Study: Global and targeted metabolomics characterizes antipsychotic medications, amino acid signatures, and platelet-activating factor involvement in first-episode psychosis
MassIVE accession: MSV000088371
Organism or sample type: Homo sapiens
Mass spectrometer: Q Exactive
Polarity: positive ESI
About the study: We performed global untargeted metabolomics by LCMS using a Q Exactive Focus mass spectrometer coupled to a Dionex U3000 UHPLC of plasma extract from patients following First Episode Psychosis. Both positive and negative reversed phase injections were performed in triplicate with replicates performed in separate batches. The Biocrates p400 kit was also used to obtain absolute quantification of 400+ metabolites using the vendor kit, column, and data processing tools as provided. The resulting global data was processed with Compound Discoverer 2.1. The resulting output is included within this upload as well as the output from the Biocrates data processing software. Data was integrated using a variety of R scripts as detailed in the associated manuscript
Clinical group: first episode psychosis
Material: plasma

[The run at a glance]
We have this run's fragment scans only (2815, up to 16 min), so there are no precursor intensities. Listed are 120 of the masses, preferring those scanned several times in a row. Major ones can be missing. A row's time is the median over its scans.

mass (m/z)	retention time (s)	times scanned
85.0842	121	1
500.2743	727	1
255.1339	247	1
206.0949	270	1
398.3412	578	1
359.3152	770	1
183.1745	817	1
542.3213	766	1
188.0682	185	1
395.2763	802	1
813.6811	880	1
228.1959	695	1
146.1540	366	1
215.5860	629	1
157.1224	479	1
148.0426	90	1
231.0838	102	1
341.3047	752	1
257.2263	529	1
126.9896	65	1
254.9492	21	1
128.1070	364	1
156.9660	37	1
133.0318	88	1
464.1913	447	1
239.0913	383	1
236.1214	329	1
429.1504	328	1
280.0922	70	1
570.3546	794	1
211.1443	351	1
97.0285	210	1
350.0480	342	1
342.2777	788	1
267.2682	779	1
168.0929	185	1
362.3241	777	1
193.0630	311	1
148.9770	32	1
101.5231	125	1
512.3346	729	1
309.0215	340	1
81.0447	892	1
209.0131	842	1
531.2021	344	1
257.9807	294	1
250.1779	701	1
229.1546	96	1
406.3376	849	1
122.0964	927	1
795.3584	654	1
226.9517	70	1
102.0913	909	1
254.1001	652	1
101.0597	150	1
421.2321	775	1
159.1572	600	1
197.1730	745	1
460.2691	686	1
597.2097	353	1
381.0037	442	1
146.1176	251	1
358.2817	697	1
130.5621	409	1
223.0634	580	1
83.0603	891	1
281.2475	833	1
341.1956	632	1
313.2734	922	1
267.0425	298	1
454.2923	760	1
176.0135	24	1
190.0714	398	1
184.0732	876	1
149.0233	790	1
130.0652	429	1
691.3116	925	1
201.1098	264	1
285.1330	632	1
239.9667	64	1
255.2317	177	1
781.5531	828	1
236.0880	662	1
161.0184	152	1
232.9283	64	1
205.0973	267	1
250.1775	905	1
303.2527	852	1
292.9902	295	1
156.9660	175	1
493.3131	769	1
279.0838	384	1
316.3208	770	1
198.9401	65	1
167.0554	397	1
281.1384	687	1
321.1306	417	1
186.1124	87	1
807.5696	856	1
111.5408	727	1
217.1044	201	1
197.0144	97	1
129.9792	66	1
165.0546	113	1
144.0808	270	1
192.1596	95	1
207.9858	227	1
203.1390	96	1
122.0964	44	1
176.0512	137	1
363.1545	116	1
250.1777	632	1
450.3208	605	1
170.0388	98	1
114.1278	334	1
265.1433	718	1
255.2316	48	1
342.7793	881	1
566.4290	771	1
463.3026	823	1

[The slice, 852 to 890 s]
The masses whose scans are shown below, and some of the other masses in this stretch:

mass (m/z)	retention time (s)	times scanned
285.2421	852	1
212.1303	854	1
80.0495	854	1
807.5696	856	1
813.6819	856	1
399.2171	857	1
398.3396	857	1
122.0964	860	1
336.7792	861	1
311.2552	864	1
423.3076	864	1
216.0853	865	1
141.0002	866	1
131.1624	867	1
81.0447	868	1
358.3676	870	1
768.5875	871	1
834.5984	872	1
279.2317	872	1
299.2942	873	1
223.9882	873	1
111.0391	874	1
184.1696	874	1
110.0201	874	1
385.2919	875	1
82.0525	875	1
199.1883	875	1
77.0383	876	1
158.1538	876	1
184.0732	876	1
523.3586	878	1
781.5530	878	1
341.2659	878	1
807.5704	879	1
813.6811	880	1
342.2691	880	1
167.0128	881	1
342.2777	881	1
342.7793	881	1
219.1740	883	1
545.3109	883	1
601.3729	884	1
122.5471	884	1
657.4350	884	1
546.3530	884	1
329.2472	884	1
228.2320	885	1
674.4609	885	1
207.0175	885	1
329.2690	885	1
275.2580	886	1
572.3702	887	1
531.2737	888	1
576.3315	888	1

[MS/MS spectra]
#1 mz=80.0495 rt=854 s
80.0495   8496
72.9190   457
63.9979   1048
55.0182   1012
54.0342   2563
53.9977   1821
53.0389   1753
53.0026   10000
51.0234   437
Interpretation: Ion formula C5H6N+; adduct and structure open. This scan alone may not settle the call. Some main peaks are unassigned, so the spectrum may be mixed.

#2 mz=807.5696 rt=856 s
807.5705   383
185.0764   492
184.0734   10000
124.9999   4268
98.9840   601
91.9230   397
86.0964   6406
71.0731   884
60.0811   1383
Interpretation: Likely the lipid PC 38:6 (C46H80NO8P, [M+H]+). What was isolated is the M+1 isotope of that ion.

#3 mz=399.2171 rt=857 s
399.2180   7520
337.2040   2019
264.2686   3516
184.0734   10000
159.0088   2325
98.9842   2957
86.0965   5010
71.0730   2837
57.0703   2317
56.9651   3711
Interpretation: Small ions: 86.0965 C5H12N+, 57.0703 C4H9+.

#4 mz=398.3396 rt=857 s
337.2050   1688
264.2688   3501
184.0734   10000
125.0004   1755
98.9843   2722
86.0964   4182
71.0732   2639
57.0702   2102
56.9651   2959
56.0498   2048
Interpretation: Small ions: 86.0964 C5H12N+, 57.0702 C4H9+, 56.0498 C3H6N+.

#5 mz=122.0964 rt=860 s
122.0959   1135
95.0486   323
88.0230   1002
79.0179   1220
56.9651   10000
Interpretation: Ion formula C8H12N+; adduct and structure open. This scan alone may not settle the call. Some main peaks are unassigned, so the spectrum may be mixed.

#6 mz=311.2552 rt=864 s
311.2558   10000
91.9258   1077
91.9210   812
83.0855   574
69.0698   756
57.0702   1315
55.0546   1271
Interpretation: C17H36NaO3+; most likely C17H36O3 as [M+Na]+. No structure assigned. Another ion of the same compound would help confirm this.
Peak formulas, by exact mass:
- m/z 55.0546 C4H7+
- m/z 57.0702 C4H9+
- m/z 69.0698 C5H9+
- m/z 83.0855 C6H11+
- m/z 311.2558 C17H36NaO3+ precursor

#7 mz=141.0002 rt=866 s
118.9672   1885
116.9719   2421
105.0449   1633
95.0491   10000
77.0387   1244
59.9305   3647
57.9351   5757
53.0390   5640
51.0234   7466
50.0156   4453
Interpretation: Ion formula C6H5O2S+; adduct and structure open. Some main peaks are unassigned, so the spectrum may be mixed.

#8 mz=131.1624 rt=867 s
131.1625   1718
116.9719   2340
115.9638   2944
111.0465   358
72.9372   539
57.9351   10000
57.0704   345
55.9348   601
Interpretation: Likely inorganic or metal-containing ion.

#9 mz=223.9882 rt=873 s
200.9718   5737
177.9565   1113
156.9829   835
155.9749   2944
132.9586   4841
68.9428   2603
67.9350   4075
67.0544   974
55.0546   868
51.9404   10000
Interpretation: Likely inorganic or metal-containing ion.

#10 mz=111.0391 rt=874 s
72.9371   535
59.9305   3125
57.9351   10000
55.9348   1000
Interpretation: Likely inorganic or metal-containing ion.

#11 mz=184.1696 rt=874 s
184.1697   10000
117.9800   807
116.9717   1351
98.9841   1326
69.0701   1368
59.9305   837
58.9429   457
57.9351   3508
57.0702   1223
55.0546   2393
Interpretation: Best ion formula, uncertain: C11H22NO+.

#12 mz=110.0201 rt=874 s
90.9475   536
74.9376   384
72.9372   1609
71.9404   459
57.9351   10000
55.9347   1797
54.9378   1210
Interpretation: Likely inorganic or metal-containing ion.

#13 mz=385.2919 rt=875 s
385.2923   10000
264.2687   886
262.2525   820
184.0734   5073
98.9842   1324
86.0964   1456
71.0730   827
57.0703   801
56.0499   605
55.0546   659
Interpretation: Small ions: 86.0964 C5H12N+, 57.0703 C4H9+, 56.0499 C3H6N+, 55.0546 C4H7+.

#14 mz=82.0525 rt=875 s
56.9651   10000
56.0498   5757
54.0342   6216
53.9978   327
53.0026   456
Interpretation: Small ions: 54.0342 C3H4N+.

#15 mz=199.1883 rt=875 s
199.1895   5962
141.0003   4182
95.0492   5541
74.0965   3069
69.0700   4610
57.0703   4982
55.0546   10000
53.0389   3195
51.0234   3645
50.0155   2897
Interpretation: C12H24NO+; most likely C12H23NO as [M+H]+. No structure assigned. What was isolated is the M+1 isotope of that ion.

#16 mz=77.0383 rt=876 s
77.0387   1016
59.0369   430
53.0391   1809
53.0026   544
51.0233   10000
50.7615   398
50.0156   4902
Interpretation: Tentatively Phenol, Oc1ccccc1 (C6H6O, [M+H-H2O]+).
Peak formulas, by exact mass:
- m/z 50.0156 C4H2+•
- m/z 51.0233 C4H3+
- m/z 77.0387 C6H5+ precursor
Candidates for C6H6O [M+H-H2O]+, with the chance of each:
- 67% Phenol, Oc1ccccc1
- 33% none of these

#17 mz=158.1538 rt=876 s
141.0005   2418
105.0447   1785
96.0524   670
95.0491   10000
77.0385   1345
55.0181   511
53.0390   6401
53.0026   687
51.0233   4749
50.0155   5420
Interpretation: Best ion formula, uncertain: C9H20NO+. The call may need more than this one scan.

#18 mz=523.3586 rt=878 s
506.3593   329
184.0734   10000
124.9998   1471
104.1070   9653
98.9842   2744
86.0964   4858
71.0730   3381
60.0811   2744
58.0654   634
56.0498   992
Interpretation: Ion formula C26H53NO7P+; adduct and structure open. What was isolated is the M+1 isotope of that ion.

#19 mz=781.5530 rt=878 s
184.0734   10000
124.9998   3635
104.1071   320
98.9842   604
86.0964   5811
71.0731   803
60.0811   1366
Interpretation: Best ion formula, uncertain: C44H79NO8P+. What was isolated is the M+1 isotope of that ion.

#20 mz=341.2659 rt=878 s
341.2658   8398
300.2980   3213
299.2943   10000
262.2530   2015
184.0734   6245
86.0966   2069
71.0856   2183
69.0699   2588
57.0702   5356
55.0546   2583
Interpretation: Small ions: 86.0966 C5H12N+, 71.0856 C5H11+, 69.0699 C5H9+, 57.0702 C4H9+, 55.0546 C4H7+.

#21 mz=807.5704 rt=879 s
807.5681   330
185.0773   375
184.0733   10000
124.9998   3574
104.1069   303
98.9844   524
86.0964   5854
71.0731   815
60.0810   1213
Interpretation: Likely the lipid PC 38:6 (C46H80NO8P, [M+H]+). What was isolated is the M+1 isotope of that ion.

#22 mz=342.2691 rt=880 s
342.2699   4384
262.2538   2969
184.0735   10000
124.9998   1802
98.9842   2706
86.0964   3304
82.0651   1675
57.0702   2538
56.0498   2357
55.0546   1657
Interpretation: Small ions: 86.0964 C5H12N+, 82.0651 C5H8N+, 57.0702 C4H9+, 56.0498 C3H6N+, 55.0546 C4H7+.

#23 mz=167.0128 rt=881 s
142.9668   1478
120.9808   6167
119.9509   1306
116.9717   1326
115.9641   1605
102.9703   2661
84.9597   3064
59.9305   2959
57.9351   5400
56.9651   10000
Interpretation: Likely inorganic or metal-containing ion.

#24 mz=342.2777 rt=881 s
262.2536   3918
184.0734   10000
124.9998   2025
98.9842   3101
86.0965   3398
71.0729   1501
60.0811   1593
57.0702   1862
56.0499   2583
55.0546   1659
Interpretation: Small ions: 86.0965 C5H12N+, 60.0811 C3H10N+, 57.0702 C4H9+, 56.0499 C3H6N+, 55.0546 C4H7+.

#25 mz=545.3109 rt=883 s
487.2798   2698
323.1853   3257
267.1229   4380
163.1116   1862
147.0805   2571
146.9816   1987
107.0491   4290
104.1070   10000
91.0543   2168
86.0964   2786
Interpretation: Small ions: 107.0491 C7H7O+, 104.1070 C5H14NO+, 91.0543 C7H7+, 86.0964 C5H12N+.

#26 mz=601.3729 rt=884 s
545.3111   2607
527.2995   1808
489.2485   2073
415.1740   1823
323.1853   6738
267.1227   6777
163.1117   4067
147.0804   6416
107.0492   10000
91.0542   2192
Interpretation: Best ion formula, uncertain: C35H53O8+.
Peak formulas, by exact mass:
- m/z 91.0542 C7H7+
- m/z 107.0492 C7H7O+
- m/z 147.0804 C10H11O+
- m/z 163.1117 C11H15O+
- m/z 267.1227 C14H19O5+
- m/z 323.1853 C18H27O5+
- m/z 415.1740 C23H27O7+
- m/z 489.2485 C27H37O8+
- m/z 527.2995 C31H43O7+
- m/z 545.3111 C31H45O8+
Candidates for C35H52O8 [M+H]+, with the chance of each:
- 16% CC(C)(C)c1cc(CCC(=O)OCC(CO)(CO)COC(=O)CCc2cc(C(C)(C)C)c(O)c(C(C)(C)C)c2)ccc1O (in silico)
- 84% none of these

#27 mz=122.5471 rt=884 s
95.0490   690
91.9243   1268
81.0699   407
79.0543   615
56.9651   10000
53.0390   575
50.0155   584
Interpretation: Unassigned.

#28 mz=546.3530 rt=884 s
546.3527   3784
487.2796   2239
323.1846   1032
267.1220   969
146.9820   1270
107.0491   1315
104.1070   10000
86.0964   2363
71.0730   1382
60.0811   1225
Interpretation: C26H54NNaO7P+; most likely C26H54NO7P as [M+Na]+. No structure assigned. Likely class: Glycerophospholipids.
Peak formulas, by exact mass:
- m/z 60.0811 C3H10N+
- m/z 86.0964 C5H12N+
- m/z 104.1070 C5H14NO+
- m/z 107.0491 C7H7O+
- m/z 146.9820 C2H5NaO4P+
- m/z 487.2796 C23H45NaO7P+
- m/z 546.3527 C26H54NNaO7P+ precursor

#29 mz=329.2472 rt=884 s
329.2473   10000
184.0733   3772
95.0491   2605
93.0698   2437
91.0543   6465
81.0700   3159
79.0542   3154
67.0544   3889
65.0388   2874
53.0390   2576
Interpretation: Small ions: 95.0491 C6H7O+, 93.0698 C7H9+, 91.0543 C7H7+, 81.0700 C6H9+, 79.0542 C6H7+, 67.0544 C5H7+, 65.0388 C5H5+, 53.0390 C4H5+.

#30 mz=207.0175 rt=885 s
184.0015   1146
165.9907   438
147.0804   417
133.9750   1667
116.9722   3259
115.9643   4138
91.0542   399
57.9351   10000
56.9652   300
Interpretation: Likely inorganic or metal-containing ion.

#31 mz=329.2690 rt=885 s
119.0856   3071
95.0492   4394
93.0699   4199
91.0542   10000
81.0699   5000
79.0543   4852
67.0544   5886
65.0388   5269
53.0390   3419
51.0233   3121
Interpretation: Best ion formula, uncertain: C19H37O4+. May be an in-source fragment.
Peak formulas, by exact mass:
- m/z 51.0233 C4H3+
- m/z 53.0390 C4H5+
- m/z 65.0388 C5H5+
- m/z 67.0544 C5H7+
- m/z 79.0543 C6H7+
- m/z 81.0699 C6H9+
- m/z 91.0542 C7H7+
- m/z 93.0699 C7H9+
- m/z 95.0492 C6H7O+
- m/z 119.0856 C9H11+

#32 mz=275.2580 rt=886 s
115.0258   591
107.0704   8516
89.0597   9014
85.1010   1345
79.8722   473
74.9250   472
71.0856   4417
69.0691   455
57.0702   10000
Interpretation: [M+H]+ of C16H34O3; probably 2-(2-dodecoxyethoxy)ethanol, CCCCCCCCCCCCOCCOCCO or a near isomer.
Peak formulas, by exact mass:
- m/z 57.0702 C4H9+
- m/z 69.0691 C5H9+
- m/z 71.0856 C5H11+
- m/z 85.1010 C6H13+
- m/z 107.0704 C4H11O3+

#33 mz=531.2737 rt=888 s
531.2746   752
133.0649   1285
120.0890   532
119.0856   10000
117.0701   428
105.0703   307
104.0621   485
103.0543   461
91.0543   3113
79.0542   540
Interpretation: Candidate ion formulas, none certain: C33H39O6+, score 0.81; C25H43N2O8S+, score 0.09. Assuming C33H39O6+: assigned product ions: 133.0649 C9H9O+, 119.0856 C9H11+, 117.0701 C9H9+, 103.0543 C8H7+, 91.0543 C7H7+, 79.0542 C6H7+.

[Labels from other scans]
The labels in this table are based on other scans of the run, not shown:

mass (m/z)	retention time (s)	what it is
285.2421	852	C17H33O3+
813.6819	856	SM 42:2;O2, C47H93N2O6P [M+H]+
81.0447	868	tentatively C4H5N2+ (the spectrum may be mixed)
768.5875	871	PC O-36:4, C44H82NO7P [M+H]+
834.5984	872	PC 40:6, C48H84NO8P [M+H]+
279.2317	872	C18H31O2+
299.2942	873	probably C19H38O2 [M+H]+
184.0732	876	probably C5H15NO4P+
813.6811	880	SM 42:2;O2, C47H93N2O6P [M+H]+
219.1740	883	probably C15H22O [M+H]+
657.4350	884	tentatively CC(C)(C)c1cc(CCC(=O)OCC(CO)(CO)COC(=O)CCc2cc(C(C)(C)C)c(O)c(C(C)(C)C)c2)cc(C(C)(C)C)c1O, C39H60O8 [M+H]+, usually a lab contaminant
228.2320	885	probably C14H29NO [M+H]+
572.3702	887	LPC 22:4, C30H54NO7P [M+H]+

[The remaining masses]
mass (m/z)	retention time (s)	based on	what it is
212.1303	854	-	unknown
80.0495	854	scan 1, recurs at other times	probably C5H6N+ (the spectrum may be mixed) (perhaps background, or a peak's tail)
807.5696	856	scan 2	perhaps an isotope peak of C46H81NO8P+
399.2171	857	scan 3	unknown
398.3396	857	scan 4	unknown
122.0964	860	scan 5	probably C8H12N+ (the spectrum may be mixed)
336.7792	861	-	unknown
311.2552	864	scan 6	probably C17H36O3 [M+Na]+
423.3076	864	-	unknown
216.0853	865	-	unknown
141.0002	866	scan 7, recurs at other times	probably C6H5O2S+ (the spectrum may be mixed) (perhaps background, or a peak's tail)
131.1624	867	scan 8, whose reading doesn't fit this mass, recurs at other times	unknown (perhaps background, or a peak's tail)
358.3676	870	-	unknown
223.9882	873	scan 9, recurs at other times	probably an inorganic or metal-containing ion (perhaps background, or a peak's tail)
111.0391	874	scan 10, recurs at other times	probably an inorganic or metal-containing ion (perhaps background, or a peak's tail)
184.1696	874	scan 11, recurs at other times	tentatively C11H22NO+ (perhaps background, or a peak's tail)
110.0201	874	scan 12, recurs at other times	probably an inorganic or metal-containing ion (perhaps background, or a peak's tail)
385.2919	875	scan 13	unknown
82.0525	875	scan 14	unknown
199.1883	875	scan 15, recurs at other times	perhaps an isotope peak of C12H24NO+ (perhaps background, or a peak's tail)
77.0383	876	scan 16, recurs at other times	tentatively Phenol, C6H6O [M+H-H2O]+ (perhaps background, or a peak's tail)
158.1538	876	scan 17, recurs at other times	tentatively C9H20NO+ (perhaps background, or a peak's tail)
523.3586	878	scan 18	perhaps an isotope peak of C26H53NO7P+
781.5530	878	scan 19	perhaps an isotope peak of C44H79NO8P+
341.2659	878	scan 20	unknown
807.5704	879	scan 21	perhaps an isotope peak of C46H81NO8P+
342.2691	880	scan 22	unknown
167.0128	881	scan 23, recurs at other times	probably an inorganic or metal-containing ion (perhaps background, or a peak's tail)
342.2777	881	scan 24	unknown
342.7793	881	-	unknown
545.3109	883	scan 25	unknown
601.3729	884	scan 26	tentatively C35H53O8+
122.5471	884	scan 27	unknown
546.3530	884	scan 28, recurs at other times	probably C26H54NO7P [M+Na]+ (perhaps background, or a peak's tail)
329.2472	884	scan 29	unknown
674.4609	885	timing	probably [M+NH4]+ of the molecule that gives 657.4350 (C39H60O8), usually a lab contaminant
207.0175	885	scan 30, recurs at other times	probably an inorganic or metal-containing ion (perhaps background, or a peak's tail)
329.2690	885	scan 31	tentatively C19H37O4+
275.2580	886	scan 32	likely 2-(2-dodecoxyethoxy)ethanol or an isomer, C16H34O3 [M+H]+, usually a lab contaminant
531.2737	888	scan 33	unknown
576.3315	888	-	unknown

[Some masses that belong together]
- At 884 s, 2 masses probably come from one molecule, tentatively CC(C)(C)c1cc(CCC(=O)OCC(CO)(CO)COC(=O)CCc2cc(C(C)(C)C)c(O)c(C(C)(C)C)c2)cc(C(C)(C)C)c1O (C39H60O8), usually a lab contaminant: 657.4350 [M+H]+ and 674.4609 [M+NH4]+.